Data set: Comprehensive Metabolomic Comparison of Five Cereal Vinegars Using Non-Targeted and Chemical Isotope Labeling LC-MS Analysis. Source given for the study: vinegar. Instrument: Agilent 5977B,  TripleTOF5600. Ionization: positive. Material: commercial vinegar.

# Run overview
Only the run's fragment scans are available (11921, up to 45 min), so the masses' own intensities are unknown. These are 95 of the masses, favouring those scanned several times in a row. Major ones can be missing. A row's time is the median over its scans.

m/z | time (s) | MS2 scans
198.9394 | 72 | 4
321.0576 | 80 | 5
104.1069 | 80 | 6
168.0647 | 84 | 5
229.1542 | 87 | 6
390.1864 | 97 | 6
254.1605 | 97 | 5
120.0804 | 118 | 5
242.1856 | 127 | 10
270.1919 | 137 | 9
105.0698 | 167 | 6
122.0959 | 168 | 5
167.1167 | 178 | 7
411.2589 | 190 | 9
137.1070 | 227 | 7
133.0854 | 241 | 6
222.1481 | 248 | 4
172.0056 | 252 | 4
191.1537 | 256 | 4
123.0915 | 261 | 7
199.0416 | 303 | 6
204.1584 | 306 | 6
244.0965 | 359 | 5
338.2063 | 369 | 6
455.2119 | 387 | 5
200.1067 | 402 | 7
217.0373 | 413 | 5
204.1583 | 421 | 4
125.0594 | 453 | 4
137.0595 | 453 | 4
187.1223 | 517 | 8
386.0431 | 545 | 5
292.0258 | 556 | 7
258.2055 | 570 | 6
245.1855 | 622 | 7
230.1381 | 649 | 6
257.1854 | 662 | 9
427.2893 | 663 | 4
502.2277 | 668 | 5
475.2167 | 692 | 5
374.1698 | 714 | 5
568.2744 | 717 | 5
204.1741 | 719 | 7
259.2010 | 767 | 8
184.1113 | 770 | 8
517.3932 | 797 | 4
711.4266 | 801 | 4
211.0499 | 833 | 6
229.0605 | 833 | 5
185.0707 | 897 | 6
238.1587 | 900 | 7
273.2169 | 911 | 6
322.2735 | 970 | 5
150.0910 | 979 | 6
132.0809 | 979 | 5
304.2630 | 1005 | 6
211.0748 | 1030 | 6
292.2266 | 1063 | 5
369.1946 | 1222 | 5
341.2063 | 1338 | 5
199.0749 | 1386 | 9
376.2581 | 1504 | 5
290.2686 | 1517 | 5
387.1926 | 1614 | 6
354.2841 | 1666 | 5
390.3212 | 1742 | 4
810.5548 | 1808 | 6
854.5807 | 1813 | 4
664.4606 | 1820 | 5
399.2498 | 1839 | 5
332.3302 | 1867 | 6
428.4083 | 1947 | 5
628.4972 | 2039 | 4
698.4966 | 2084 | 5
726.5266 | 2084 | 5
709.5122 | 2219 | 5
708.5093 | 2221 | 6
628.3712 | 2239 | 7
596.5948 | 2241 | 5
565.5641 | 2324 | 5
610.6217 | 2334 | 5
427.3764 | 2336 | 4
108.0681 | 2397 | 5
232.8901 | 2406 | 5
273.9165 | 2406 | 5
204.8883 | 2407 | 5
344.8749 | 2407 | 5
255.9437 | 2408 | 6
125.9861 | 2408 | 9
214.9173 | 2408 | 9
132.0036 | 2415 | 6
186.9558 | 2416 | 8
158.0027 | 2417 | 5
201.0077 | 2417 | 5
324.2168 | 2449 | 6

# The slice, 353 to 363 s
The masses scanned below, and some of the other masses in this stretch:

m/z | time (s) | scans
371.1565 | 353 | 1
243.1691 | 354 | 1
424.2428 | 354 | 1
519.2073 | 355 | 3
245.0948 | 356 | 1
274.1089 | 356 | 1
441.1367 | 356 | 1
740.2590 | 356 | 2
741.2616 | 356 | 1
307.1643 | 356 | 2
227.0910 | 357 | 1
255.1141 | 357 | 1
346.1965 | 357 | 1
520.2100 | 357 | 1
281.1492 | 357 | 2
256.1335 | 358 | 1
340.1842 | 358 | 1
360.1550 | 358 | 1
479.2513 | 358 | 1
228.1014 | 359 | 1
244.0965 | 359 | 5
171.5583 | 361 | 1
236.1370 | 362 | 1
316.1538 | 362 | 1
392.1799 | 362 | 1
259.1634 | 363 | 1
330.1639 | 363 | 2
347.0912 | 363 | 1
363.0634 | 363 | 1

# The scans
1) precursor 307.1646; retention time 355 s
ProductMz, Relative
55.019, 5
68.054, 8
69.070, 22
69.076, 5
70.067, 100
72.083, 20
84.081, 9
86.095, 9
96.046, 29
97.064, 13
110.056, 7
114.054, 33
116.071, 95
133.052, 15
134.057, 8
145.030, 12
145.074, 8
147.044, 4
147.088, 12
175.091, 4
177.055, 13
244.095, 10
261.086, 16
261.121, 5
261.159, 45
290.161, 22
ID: Mass differences fit CH2O2 to 261.159. Fragments with one fitting formula: 116.071 C5H10NO2+, 96.046 C5H6NO+, 84.081 C5H10N+, 69.070 C5H9+. Formula: undetermined. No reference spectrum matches.

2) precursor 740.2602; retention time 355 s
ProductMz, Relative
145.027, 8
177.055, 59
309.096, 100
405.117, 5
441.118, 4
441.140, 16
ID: Likely formula C30H42O20 ([M+NH4]+, ion C30H46NO20+). (p = 0.99).
Peak assignments:
145.027: C9H5O2+
177.055: C10H9O3+
309.096: C15H17O7+
405.117: C20H21O9+
441.140: C20H25O11+
Ranked candidates for C30H42O20 [M+NH4]+:
COc1cc(C=CC(=O)OCC2OC(OC3C(OC4OCC(O)C(O)C4O)COC(OC(CO)C(O)C(O)C=O)C3O)C(O)C2O)ccc1O (14%)
COc1cc(C=CC(=O)OCC2OC(OC3C(O)COC(OC4COC(O)C(O)C4O)C3O)C(OC3OCC(O)C(O)C3O)C2O)ccc1O (13%)
COc1cc(C=CC(=O)OCC2OC(OC3C(O)COC(OC4COC(OC5COC(O)C(O)C5O)C(O)C4O)C3O)C(O)C2O)ccc1O (7%)
COc1cc(C=CC(=O)OCC2OC(OC3C(OC4OCC(OC5OCC(O)C(O)C5O)C(O)C4O)COC(O)C3O)C(O)C2O)ccc1O (3%)
not listed (63%)

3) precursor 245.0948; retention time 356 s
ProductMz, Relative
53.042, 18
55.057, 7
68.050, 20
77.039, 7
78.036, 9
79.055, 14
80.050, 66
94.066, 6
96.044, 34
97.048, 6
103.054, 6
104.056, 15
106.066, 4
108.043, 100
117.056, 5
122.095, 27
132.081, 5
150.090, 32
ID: Fragments with one fitting formula: 103.054 C8H7+, 94.066 C6H8N+, 80.050 C5H6N+, 79.055 C6H7+, 77.039 C6H5+, 68.050 C4H6N+. Formula: undetermined. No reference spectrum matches.

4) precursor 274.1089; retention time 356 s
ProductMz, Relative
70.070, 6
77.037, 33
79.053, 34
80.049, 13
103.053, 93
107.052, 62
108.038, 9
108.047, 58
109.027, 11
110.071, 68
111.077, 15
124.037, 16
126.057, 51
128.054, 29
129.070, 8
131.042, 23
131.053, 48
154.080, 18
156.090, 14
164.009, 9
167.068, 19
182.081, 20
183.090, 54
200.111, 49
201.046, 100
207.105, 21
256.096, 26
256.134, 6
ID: Mass differences fit C2H2O3 to 200.111. Fragments with one fitting formula: 129.070 C10H9+, 110.071 C5H8N3+, 80.049 C5H6N+. Formula: undetermined. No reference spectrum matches.

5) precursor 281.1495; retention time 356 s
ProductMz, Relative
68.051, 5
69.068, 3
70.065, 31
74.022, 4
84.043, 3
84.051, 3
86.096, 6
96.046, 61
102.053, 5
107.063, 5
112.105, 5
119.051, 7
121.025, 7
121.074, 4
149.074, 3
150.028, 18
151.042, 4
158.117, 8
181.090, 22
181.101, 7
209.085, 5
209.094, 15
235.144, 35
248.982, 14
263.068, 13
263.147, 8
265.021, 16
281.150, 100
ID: Best ion formula, uncertain: C14H21N2O4+. A better scan would help confirm this.

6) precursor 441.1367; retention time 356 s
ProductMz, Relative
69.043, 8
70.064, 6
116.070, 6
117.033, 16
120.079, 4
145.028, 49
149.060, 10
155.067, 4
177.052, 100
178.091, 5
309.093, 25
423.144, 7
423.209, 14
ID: Best ion formula, uncertain: C20H25O11+. Possibly formed in the source.

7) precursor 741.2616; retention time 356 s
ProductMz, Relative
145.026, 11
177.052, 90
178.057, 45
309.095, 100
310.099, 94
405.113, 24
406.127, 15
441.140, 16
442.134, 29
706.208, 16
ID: Ion formula C30H46NO20+; adduct and structure open. The selected precursor is its M+1 isotope peak. (p = 0.92)

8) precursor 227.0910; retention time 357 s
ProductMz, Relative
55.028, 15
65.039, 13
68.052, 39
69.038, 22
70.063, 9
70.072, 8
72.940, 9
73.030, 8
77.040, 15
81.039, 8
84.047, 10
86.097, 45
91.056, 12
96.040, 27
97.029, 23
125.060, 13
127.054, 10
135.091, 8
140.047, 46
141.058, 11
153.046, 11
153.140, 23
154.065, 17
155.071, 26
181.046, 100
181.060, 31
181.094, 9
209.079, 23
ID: Mass differences fit C6H10O5 to 65.039. Fragments with one fitting formula: 127.054 C10H7+, 97.029 C5H5O2+, 77.040 C6H5+, 65.039 C5H5+, 55.028 C2H3N2+. Formula: undetermined. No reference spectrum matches.

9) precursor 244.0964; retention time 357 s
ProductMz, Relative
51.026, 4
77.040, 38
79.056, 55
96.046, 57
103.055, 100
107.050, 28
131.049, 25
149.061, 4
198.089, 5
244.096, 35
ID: Ion formula C14H14NO3+; adduct and structure open. A better scan would help confirm this. (p = 0.95).
Peak assignments:
103.055: C8H7+
107.050: C7H7O+
131.049: C9H7O+
244.096: precursor

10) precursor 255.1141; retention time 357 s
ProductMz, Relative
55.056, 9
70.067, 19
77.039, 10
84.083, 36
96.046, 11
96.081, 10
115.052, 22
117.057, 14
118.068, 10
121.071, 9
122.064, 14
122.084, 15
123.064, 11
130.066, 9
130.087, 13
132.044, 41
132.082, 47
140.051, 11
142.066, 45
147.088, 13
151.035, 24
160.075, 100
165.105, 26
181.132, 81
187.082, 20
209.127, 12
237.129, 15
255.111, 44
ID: Best ion formula, uncertain: C15H15N2O2+. A better scan would help confirm this.

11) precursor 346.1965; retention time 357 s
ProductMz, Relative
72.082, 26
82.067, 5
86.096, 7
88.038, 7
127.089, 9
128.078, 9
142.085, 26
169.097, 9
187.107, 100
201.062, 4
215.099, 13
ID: Tentatively Asp-Val-Leu, CC(C)CC(NC(=O)C(NC(=O)C(N)CC(=O)O)C(C)C)C(=O)O or a related isomer (C15H27N3O6, [M+H]+). (p = 0.50).
Peak assignments:
72.082: C4H10N+
86.096: C5H12N+
142.085: C7H12NO2+
169.097: C8H13N2O2+
187.107: C8H15N2O3+
Ranked candidates for C15H27N3O6 [M+H]+:
Asp-Val-Leu, CC(C)CC(NC(=O)C(NC(=O)C(N)CC(=O)O)C(C)C)C(=O)O (15%)
Asp-Val-Ile, CCC(C)C(NC(=O)C(NC(=O)C(N)CC(=O)O)C(C)C)C(=O)O (12%)
not listed (73%)

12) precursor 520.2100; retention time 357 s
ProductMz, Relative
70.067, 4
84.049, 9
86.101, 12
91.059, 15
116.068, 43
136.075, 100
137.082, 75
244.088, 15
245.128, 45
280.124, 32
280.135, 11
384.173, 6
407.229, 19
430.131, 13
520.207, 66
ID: Likely formula C24H30N4O9 ([M+H]+, ion C24H31N4O9+). The selected precursor is its M+1 isotope peak. (p = 0.84)

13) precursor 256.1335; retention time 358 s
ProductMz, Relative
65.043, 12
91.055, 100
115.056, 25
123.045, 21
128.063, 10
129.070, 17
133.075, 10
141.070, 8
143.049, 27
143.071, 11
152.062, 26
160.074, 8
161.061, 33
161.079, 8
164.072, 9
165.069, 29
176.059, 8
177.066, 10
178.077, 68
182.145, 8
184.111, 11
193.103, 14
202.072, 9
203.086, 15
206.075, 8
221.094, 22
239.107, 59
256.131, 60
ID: Ion formula C16H18NO2+; adduct and structure open. (p = 1.00).
Peak assignments:
91.055: C7H7+
123.045: C7H7O2+
129.070: C10H9+
141.070: C11H9+
143.049: C10H7O+
152.062: C12H8+•
161.061: C10H9O2+
165.069: C13H9+
178.077: C14H10+•
203.086: C16H11+
239.107: C16H15O2+
256.131: precursor

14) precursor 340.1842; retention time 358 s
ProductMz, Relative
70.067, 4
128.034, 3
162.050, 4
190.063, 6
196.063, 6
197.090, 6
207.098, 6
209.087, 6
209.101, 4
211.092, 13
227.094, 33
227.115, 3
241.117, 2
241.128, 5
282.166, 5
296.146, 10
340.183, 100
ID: Ion formula C14H27N3NaO5+; adduct and structure open. This ion alone may not settle the call.

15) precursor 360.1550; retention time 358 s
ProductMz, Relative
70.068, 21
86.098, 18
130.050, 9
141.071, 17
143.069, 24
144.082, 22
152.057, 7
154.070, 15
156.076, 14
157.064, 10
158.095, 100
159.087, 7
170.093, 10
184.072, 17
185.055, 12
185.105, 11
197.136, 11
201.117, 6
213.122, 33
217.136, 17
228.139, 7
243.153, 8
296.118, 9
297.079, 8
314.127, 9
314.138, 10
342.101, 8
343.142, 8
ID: Ion formula C18H22N3O5+; adduct and structure open. A better scan would help confirm this.

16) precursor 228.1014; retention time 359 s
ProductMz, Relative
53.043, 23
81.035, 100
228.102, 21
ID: Best ion formula, uncertain: C14H14NO2+. This ion alone may not settle the call. Some main peaks are unassigned, so the spectrum may be mixed.

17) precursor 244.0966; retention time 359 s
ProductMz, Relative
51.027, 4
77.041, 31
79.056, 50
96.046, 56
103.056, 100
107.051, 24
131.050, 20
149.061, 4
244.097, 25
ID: Ion formula C14H14NO3+; adduct and structure open. A better scan would help confirm this.

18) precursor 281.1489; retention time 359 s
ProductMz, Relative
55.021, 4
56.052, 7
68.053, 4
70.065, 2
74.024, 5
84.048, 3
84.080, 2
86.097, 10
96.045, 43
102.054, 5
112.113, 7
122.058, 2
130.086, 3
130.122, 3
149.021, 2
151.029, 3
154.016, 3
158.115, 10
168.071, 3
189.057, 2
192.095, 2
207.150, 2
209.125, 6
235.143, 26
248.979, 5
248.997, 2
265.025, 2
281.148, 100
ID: Likely formula C14H20N2O4 ([M+H]+, ion C14H21N2O4+). (p = 0.81).
Peak assignments:
70.065: C4H8N+
74.024: C2H4NO2+
84.080: C5H10N+
86.097: C5H12N+
96.045: C5H6NO+
130.086: C6H12NO2+
130.122: C7H16NO+
207.150: C12H19N2O+
235.143: C13H19N2O2+
281.148: precursor
Ranked candidates for C14H20N2O4 [M+H]+:
4-methyl-2-(2-pyridin-3-yloxypropanoylamino)pentanoic acid, CC(C)CC(NC(=O)C(C)Oc1cccnc1)C(=O)O (20%)
2-(2-pyridin-3-yloxypropanoylamino)hexanoic acid, CCCCC(NC(=O)C(C)Oc1cccnc1)C(=O)O (5%)
not listed (75%)

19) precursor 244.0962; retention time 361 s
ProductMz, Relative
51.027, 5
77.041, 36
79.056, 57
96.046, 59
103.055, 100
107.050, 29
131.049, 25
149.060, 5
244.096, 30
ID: Ion formula C14H14NO3+; adduct and structure open. A better scan would help confirm this. (p = 0.92).
Peak assignments:
103.055: C8H7+
107.050: C7H7O+
131.049: C9H7O+
149.060: C9H9O2+
244.096: precursor

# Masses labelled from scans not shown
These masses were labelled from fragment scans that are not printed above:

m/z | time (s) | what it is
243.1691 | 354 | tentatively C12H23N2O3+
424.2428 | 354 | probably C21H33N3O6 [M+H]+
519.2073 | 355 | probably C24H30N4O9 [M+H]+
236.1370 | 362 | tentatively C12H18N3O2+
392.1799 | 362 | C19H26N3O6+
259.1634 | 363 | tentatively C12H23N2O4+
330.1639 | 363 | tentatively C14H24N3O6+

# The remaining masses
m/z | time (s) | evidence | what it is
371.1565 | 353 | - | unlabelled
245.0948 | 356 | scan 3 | unlabelled
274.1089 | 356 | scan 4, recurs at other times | unlabelled (perhaps background, or a peak's tail)
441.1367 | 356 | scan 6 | tentatively C20H25O11+
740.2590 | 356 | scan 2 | probably C30H42O20 [M+NH4]+
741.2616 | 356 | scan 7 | perhaps an isotope peak of C30H46NO20+
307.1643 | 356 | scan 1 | unlabelled
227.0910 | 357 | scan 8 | unlabelled
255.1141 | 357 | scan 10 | tentatively C15H15N2O2+
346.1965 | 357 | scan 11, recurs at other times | tentatively Asp-Val-Leu or an isomer, C15H27N3O6 [M+H]+ (perhaps background, or a peak's tail)
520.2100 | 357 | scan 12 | perhaps an isotope peak of C24H31N4O9+
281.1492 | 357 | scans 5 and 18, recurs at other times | probably C14H20N2O4 [M+H]+ (perhaps background, or a peak's tail)
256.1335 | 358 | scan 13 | C16H18NO2+
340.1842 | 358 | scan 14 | probably C14H27N3NaO5+
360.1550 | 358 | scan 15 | probably C18H22N3O5+
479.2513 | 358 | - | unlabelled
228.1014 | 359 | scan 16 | tentatively C14H14NO2+ (the spectrum may be mixed)
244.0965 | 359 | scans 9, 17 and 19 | probably C14H14NO3+
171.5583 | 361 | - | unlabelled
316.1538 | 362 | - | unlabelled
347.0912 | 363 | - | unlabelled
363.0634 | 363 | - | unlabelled